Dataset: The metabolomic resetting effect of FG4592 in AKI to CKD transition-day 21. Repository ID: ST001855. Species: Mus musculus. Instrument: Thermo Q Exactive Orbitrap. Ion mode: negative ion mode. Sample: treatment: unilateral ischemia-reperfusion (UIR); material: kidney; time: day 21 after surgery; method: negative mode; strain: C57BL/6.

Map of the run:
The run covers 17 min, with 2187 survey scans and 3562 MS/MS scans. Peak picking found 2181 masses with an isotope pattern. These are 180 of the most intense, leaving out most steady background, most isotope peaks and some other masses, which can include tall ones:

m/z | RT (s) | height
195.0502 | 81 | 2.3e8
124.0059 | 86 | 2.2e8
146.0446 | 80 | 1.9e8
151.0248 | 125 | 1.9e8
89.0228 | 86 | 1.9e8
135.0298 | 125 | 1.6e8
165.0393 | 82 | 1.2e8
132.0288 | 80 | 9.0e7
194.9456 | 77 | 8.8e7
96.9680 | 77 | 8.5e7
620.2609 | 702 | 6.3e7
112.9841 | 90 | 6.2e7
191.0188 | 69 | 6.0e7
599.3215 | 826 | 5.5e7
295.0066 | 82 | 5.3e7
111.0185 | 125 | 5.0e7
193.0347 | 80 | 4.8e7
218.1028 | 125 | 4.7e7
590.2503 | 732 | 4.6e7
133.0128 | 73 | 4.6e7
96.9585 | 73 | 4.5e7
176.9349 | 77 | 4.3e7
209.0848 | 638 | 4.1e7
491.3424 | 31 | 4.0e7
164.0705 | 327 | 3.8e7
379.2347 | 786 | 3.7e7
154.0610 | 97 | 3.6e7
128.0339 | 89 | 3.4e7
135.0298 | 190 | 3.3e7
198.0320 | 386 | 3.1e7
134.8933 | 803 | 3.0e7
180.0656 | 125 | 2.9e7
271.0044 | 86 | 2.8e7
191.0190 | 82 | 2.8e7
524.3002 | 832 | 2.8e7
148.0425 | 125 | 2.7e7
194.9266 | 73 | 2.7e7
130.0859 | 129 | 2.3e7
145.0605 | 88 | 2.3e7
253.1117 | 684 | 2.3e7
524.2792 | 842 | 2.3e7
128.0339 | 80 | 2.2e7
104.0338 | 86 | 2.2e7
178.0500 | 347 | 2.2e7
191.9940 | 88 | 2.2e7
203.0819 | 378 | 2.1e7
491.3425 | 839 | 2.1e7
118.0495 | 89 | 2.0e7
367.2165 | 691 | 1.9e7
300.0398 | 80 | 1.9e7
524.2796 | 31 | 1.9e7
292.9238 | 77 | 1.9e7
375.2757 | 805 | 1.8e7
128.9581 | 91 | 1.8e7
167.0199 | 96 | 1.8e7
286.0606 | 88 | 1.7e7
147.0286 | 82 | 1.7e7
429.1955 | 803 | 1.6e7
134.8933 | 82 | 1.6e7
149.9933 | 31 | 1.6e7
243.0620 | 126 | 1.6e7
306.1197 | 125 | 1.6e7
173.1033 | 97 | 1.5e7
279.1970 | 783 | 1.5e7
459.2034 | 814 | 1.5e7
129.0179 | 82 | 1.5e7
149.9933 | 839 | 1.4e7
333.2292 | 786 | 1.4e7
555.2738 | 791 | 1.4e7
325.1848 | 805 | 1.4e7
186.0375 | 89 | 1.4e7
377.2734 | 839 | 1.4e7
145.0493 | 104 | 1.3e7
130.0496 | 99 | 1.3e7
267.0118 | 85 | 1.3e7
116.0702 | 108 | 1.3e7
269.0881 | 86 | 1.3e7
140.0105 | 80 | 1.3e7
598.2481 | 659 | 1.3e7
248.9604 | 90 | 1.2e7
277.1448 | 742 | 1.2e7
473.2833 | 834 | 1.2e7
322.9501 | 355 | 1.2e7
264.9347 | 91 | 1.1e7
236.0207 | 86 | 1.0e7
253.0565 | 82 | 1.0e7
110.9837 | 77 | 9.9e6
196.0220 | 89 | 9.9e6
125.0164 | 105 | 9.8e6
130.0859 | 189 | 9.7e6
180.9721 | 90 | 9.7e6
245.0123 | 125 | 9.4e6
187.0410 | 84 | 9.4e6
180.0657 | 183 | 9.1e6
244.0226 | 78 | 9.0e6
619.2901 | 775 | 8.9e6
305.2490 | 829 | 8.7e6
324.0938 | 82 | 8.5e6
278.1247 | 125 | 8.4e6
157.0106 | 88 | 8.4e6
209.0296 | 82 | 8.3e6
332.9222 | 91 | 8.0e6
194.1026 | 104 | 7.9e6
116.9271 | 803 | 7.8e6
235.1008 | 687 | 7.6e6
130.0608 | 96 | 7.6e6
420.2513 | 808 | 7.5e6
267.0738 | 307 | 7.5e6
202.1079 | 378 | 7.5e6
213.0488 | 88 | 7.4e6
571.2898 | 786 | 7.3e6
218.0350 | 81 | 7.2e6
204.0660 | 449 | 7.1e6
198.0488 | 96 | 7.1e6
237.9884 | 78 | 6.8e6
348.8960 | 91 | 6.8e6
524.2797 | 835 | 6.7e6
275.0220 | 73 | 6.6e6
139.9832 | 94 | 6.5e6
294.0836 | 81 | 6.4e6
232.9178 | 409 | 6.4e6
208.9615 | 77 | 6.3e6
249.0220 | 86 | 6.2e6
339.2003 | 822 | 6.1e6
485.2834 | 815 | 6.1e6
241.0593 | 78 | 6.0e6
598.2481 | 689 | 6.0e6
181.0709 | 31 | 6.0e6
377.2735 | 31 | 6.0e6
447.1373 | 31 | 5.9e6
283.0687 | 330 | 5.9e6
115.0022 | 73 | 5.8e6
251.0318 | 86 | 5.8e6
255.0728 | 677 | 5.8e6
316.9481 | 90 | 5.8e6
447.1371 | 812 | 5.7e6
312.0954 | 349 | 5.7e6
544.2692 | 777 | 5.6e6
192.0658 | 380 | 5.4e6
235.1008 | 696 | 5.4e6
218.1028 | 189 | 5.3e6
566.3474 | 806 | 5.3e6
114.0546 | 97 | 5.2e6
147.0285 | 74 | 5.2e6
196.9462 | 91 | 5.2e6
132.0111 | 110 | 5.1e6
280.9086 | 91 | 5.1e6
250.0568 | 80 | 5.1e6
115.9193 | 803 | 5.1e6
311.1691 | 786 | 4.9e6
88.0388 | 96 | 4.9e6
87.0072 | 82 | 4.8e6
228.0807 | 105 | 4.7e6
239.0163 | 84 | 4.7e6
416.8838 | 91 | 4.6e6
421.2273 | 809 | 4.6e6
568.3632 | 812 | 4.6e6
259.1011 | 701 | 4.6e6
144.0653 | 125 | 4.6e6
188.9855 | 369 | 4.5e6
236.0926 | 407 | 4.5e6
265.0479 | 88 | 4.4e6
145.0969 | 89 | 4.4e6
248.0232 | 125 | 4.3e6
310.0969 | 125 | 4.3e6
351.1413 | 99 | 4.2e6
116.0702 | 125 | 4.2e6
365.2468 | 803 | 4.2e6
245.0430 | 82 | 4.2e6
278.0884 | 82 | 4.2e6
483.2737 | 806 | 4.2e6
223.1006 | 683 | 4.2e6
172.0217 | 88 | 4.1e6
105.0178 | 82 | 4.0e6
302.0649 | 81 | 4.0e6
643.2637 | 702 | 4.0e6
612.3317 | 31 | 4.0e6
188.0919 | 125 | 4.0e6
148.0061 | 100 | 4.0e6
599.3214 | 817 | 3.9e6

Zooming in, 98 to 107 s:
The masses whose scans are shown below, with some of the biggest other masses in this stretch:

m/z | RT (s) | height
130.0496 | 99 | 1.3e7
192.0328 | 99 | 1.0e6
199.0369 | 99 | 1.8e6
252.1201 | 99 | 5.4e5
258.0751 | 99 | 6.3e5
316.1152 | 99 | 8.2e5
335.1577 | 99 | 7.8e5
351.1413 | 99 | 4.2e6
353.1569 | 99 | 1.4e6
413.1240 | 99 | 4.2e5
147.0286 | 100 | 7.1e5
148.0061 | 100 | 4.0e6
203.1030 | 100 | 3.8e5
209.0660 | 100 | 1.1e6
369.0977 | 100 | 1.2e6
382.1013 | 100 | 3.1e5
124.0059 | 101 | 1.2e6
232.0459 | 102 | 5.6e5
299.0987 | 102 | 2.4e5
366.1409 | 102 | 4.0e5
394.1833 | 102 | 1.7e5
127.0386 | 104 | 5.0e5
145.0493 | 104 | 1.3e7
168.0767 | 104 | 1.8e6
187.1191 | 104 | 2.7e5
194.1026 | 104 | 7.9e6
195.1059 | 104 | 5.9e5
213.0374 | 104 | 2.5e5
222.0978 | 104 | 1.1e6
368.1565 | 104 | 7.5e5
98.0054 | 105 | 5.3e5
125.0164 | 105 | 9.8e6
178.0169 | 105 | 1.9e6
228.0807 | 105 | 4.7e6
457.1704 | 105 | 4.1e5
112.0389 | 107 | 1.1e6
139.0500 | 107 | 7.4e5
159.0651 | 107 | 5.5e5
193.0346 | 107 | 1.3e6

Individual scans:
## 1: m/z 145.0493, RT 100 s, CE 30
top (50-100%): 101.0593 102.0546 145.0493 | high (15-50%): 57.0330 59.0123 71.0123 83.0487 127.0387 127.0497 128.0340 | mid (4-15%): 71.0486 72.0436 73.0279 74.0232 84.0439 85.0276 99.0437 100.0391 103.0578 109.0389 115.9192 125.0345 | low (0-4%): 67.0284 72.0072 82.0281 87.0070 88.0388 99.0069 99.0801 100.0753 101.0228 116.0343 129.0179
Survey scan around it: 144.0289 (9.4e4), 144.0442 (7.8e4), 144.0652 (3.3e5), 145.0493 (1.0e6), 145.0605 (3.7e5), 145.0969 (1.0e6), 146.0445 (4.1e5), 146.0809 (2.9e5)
Ion formula C6H9O4-; adduct and structure open. The spectrum may be mixed.
Fragment ions: 57.0330: C3H5O- (C3H4O3 lost) | 59.0123: C2H3O2- (C4H6O2 lost) | 71.0123: C3H3O2- (C3H6O2 lost) | 71.0486: C4H7O- (C2H2O3 lost) | 73.0279: C3H5O2- (C3H4O2 lost) | 83.0487: C5H7O- (CH2O3 lost) | 85.0276: C4H5O2- (C2H4O2 lost) | 99.0437: C5H7O2- (CH2O2 lost) | 101.0593: C5H9O2- (CO2 lost) | 127.0387: C6H7O3- (H2O lost) | 145.0493: C6H9O4- precursor

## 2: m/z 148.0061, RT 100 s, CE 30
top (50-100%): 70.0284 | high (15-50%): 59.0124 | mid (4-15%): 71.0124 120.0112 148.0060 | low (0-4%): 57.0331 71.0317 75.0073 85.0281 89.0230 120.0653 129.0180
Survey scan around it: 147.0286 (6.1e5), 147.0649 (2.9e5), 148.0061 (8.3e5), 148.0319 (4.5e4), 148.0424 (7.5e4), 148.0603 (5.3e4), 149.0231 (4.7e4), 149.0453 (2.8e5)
Ion formula probably C4H6NO3S-.
Fragment ions: 59.0124: C2H3O2- (C2H3NOS lost) | 70.0284: C3H4NO- (CH2O2S lost) | 71.0124: C3H3O2- (CH3NOS lost) | 120.0112: C3H6NO2S- (CO lost) | 148.0060: C4H6NO3S- precursor

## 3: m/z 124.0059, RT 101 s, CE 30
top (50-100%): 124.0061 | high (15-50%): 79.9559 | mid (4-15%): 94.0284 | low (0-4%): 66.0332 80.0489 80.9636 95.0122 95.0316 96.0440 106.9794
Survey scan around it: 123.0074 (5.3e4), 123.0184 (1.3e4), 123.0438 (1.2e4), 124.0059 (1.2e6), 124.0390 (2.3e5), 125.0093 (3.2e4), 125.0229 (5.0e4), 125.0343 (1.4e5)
C2H7NO3S, seen as [M-H]-; assigned to Taurine, NCCS(=O)(=O)O. Class: Organic sulfonic acids and derivatives.
Chance of each structure for C2H7NO3S [M-H]-: Taurine, NCCS(=O)(=O)O (97%) | none of these (3%)

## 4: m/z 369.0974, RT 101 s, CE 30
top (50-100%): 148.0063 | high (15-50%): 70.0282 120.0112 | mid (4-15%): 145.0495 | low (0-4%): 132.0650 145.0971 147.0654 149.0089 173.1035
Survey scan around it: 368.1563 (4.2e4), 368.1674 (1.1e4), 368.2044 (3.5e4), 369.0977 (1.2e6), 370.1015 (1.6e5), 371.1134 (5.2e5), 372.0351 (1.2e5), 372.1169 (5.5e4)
Small ions: 70.0282 C3H4NO-. Tentative formulas, best first: C12H21N2O9S-, score 0.11.

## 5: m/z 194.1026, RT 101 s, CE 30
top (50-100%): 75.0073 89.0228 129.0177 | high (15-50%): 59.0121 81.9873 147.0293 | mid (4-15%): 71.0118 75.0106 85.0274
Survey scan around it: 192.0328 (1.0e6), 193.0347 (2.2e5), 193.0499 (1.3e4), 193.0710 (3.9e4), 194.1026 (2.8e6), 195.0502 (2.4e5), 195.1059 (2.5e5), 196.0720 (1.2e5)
Ion formula probably C7H16NO5-. A better scan would help confirm this.
Fragment ions: 59.0121: C2H3O2- | 71.0118: C3H3O2- | 75.0073: C2H3O3- | 85.0274: C4H5O2- | 89.0228: C3H5O3-
Chance of each structure for C7H17NO5 [M-H]-: meglumine, CNCC(O)C(O)C(O)C(O)CO (28%) | none of these (72%)

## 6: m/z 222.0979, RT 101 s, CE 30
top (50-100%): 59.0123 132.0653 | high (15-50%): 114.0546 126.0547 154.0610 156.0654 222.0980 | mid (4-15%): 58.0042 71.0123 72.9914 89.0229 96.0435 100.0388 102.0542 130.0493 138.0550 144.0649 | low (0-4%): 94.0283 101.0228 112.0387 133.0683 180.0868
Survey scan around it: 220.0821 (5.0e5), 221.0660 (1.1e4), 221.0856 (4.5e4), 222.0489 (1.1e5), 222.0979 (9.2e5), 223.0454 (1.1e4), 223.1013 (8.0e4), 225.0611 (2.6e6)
C8H16NO6-; most likely C8H17NO6 as [M-H]-. No structure assigned. Class: Organooxygen compounds.
Fragment ions: 59.0123: C2H3O2- | 71.0123: C3H3O2- | 72.9914: C2HO3- | 89.0229: C3H5O3- | 96.0435: C5H6NO- | 100.0388: C4H6NO2- | 102.0542: C4H8NO2- | 114.0546: C5H8NO2- | 126.0547: C6H8NO2- | 130.0493: C5H8NO3- (C3H8O3 lost) | 132.0653: C5H10NO3- (C3H6O3 lost) | 138.0550: C7H8NO2- | 144.0649: C6H10NO3- (C2H6O3 lost) | 156.0654: C7H10NO3- | 222.0980: C8H16NO6- precursor
Chance of each structure for C8H17NO6 [M-H]-: N-(1,3,4,5,6-pentahydroxyhexan-2-yl)acetamide, CC(=O)NC(CO)C(O)C(O)C(O)CO (15%) | O=C(CNCCO)C(O)C(O)C(O)CO (in silico) (4%) | none of these (81%)

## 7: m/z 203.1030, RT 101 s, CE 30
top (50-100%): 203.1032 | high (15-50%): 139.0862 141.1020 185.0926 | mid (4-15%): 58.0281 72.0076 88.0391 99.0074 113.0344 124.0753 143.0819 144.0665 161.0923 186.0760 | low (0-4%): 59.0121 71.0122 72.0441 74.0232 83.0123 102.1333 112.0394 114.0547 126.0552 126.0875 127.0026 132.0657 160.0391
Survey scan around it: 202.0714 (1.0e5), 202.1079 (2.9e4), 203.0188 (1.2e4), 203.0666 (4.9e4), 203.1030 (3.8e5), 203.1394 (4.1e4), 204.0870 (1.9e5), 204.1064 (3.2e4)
Ion formula C8H15N2O4-; adduct and structure open. Class: Carboxylic acids and derivatives.
Fragment ions: 58.0281: C2H4NO- | 59.0121: C2H3O2- | 71.0122: C3H3O2- | 72.0076: C2H2NO2- | 72.0441: C3H6NO- | 74.0232: C2H4NO2- | 83.0123: C4H3O2- | 88.0391: C3H6NO2- | 99.0074: C4H3O3- | 112.0394: C5H6NO2- (C3H9NO2 lost) | 113.0344: C4H5N2O2- (C4H10O2 lost) | 114.0547: C5H8NO2- (C3H7NO2 lost) | 124.0753: C7H10NO- (CH5NO3 lost) | 126.0552: C6H8NO2- (C2H7NO2 lost) | 132.0657: C5H10NO3- (C3H5NO lost) | 139.0862: C7H11N2O- (CH2O2 + H2O lost) | 141.1020: C7H13N2O- (CH2O3 lost) | 143.0819: C6H11N2O2- (C2H4O2 lost) | 144.0665: C6H10NO3- (C2H5NO lost) | 161.0923: C6H13N2O3- (C2H2O lost) | 185.0926: C8H13N2O3- (H2O lost) | 186.0760: C8H12NO4- (NH3 lost) | 203.1032: C8H15N2O4- precursor

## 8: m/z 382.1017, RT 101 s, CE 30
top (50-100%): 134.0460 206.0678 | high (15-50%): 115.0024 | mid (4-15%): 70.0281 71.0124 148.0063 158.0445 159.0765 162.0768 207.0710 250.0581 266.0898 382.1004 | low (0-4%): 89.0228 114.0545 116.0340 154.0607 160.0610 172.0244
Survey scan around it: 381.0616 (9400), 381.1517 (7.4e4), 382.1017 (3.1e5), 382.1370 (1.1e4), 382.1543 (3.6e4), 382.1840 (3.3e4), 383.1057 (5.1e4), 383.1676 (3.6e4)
[M-H]- of S-N6-succinyladenosine (C14H17N5O8); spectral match. O=C(O)CC(Nc1ncnc2c1ncn2C1OC(CO)C(O)C1O)C(=O)O. Compound class: Nucleosides, nucleotides, and analogues / Purine nucleosides.
Fragment ions: 71.0124: C3H3O2- | 115.0024: C4H3O4- (piece *C(CC(=O)O)C(=O)O) | 250.0581: C9H8N5O4- (piece *n1cnc2c(NC(CC(=O)O)C(=O)O)ncnc21) | 266.0898: C10H12N5O4- (piece *Nc1ncnc2c1ncn2C1OC(CO)C(O)C1O) | 382.1004: C14H16N5O8- precursor

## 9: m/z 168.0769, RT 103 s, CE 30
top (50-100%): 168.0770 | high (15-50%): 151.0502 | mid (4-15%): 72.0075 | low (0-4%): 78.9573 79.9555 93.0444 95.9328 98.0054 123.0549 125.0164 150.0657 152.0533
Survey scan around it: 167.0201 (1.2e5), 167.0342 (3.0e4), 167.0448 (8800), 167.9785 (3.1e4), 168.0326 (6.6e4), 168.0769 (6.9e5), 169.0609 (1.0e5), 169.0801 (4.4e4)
Ion formula C7H10N3O2-; adduct and structure open. Class: Carboxylic acids and derivatives.
Fragment ions: 72.0075: C2H2NO2- (C5H8N2 lost) | 93.0444: C5H5N2- (C2H5NO2 lost) | 150.0657: C7H8N3O- (H2O lost) | 151.0502: C7H7N2O2- (NH3 lost) | 168.0770: C7H10N3O2- precursor

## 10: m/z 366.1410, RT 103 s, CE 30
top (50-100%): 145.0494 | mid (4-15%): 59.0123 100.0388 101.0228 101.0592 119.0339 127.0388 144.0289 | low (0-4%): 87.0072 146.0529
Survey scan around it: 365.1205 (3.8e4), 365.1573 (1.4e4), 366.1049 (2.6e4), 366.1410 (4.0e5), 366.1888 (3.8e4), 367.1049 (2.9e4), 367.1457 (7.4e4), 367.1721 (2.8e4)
Small ions: 59.0123 C2H3O2-. Tentative formulas, best first: C13H25N3O7P-, score 0.11.

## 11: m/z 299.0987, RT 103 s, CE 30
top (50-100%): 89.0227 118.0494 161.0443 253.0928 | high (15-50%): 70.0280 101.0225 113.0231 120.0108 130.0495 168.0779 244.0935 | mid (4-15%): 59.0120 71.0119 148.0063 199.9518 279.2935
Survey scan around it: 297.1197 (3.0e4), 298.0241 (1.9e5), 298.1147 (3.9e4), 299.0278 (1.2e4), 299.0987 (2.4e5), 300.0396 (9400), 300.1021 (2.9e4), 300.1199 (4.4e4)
Ion formula C10H19O10-; adduct and structure open. A better scan would help confirm this.
Fragment ions: 59.0120: C2H3O2- | 71.0119: C3H3O2- | 89.0227: C3H5O3- | 101.0225: C4H5O3- | 113.0231: C5H5O3- | 161.0443: C6H9O5- | 253.0928: C9H17O8- (CH2O2 lost)

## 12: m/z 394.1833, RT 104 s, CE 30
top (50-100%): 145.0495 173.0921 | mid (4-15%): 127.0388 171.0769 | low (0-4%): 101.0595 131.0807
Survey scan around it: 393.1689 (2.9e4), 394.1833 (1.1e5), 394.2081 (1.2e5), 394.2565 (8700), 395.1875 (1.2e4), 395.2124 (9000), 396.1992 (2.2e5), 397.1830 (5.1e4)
Unknown. The spectrum may be mixed.

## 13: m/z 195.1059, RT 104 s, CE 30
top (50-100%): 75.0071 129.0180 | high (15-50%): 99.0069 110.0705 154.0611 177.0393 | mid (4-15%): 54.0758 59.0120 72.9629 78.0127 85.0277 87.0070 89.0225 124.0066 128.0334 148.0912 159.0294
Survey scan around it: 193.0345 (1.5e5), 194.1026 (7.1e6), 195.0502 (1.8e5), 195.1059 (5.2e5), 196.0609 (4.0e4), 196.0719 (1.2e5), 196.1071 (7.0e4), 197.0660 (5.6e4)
Ion formula probably C7H16NO5-. The selected precursor is its M+1 isotope peak.

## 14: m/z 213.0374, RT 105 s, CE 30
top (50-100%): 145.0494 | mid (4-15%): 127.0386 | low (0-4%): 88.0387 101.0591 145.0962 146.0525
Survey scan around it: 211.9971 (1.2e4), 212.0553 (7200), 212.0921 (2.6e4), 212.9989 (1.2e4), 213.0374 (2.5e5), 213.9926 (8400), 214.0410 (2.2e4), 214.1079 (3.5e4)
Elutes with scan 1, and together they fit one molecule, C6H10O4, as [M-H]- there and [M-H+HCOONa]- here. That would make the ion C7H10NaO6-.
Fragment ions: 127.0386: C6H7O3- (CH3NaO3 lost) | 145.0494: C6H9O4- (CHNaO2 lost)

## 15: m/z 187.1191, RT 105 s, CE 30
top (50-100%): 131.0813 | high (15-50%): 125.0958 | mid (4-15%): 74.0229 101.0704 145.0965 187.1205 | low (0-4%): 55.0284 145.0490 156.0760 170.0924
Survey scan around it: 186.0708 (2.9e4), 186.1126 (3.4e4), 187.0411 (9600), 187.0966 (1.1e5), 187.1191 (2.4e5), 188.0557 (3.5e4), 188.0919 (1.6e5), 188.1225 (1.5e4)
[M-H]- of C7H16N4O2, probably Targinine, CNC(=N)NCCCC(N)C(=O)O. Class: Carboxylic acids and derivatives.
Fragment ions: 101.0704: C4H9N2O- (C3H6N2O lost) | 131.0813: C5H11N2O2- (piece *NCCCC(N)C(=O)O) | 145.0965: C6H13N2O2- (CH2N2 lost) | 187.1205: C7H15N4O2- precursor
Chance of each structure for C7H16N4O2 [M-H]-: Targinine, CNC(=N)NCCCC(N)C(=O)O (82%) | none of these (18%)

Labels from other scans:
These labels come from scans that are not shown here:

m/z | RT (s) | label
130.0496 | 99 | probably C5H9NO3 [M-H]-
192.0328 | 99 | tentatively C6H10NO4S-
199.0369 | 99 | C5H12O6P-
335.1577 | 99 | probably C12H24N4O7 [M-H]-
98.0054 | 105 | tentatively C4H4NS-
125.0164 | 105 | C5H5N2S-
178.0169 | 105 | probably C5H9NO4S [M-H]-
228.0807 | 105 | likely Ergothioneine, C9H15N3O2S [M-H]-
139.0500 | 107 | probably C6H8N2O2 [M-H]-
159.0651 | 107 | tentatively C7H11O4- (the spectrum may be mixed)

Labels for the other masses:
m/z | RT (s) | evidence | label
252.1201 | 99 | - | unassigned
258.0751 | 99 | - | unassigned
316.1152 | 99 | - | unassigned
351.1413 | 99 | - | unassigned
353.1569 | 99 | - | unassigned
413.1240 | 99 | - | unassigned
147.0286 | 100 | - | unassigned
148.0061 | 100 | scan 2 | tentatively C4H6NO3S-
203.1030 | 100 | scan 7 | C8H15N2O4-
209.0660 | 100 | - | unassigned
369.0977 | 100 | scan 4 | unassigned
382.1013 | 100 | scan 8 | putatively S-N6-succinyladenosine, C14H17N5O8 [M-H]-
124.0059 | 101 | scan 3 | Taurine, C2H7NO3S [M-H]-
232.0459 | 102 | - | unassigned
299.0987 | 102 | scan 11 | probably C10H19O10-
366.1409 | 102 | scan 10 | unassigned
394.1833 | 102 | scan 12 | unassigned
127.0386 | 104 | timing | probably [M-H-H2O]- of the molecule that gives 145.0493 (C6H10O4)
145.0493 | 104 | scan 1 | C6H9O4- (the spectrum may be mixed), which with 213.0374 and 127.0386 fits [M-H]- of C6H10O4
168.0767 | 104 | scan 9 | C7H10N3O2-
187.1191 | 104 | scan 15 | likely Targinine, C7H16N4O2 [M-H]-
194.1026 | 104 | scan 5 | tentatively C7H16NO5-
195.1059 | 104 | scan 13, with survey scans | probably an isotope peak of 194.1026
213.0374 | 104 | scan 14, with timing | probably [M-H+HCOONa]- of the molecule that gives 145.0493 (C6H10O4)
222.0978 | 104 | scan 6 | probably C8H17NO6 [M-H]-
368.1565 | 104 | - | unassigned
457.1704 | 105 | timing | probably [2M-H]- of the molecule that gives 228.0807 (likely Ergothioneine)
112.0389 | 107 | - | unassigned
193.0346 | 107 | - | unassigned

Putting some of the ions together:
- At 104 s, 3 masses probably come from one molecule, C6H10O4: 145.0493 [M-H]-, 213.0374 [M-H+HCOONa]- and 127.0386 [M-H-H2O]-.
- At 105 s, 2 masses probably come from one molecule, likely Ergothioneine (C9H15N3O2S): 228.0807 [M-H]- and 457.1704 [2M-H]-.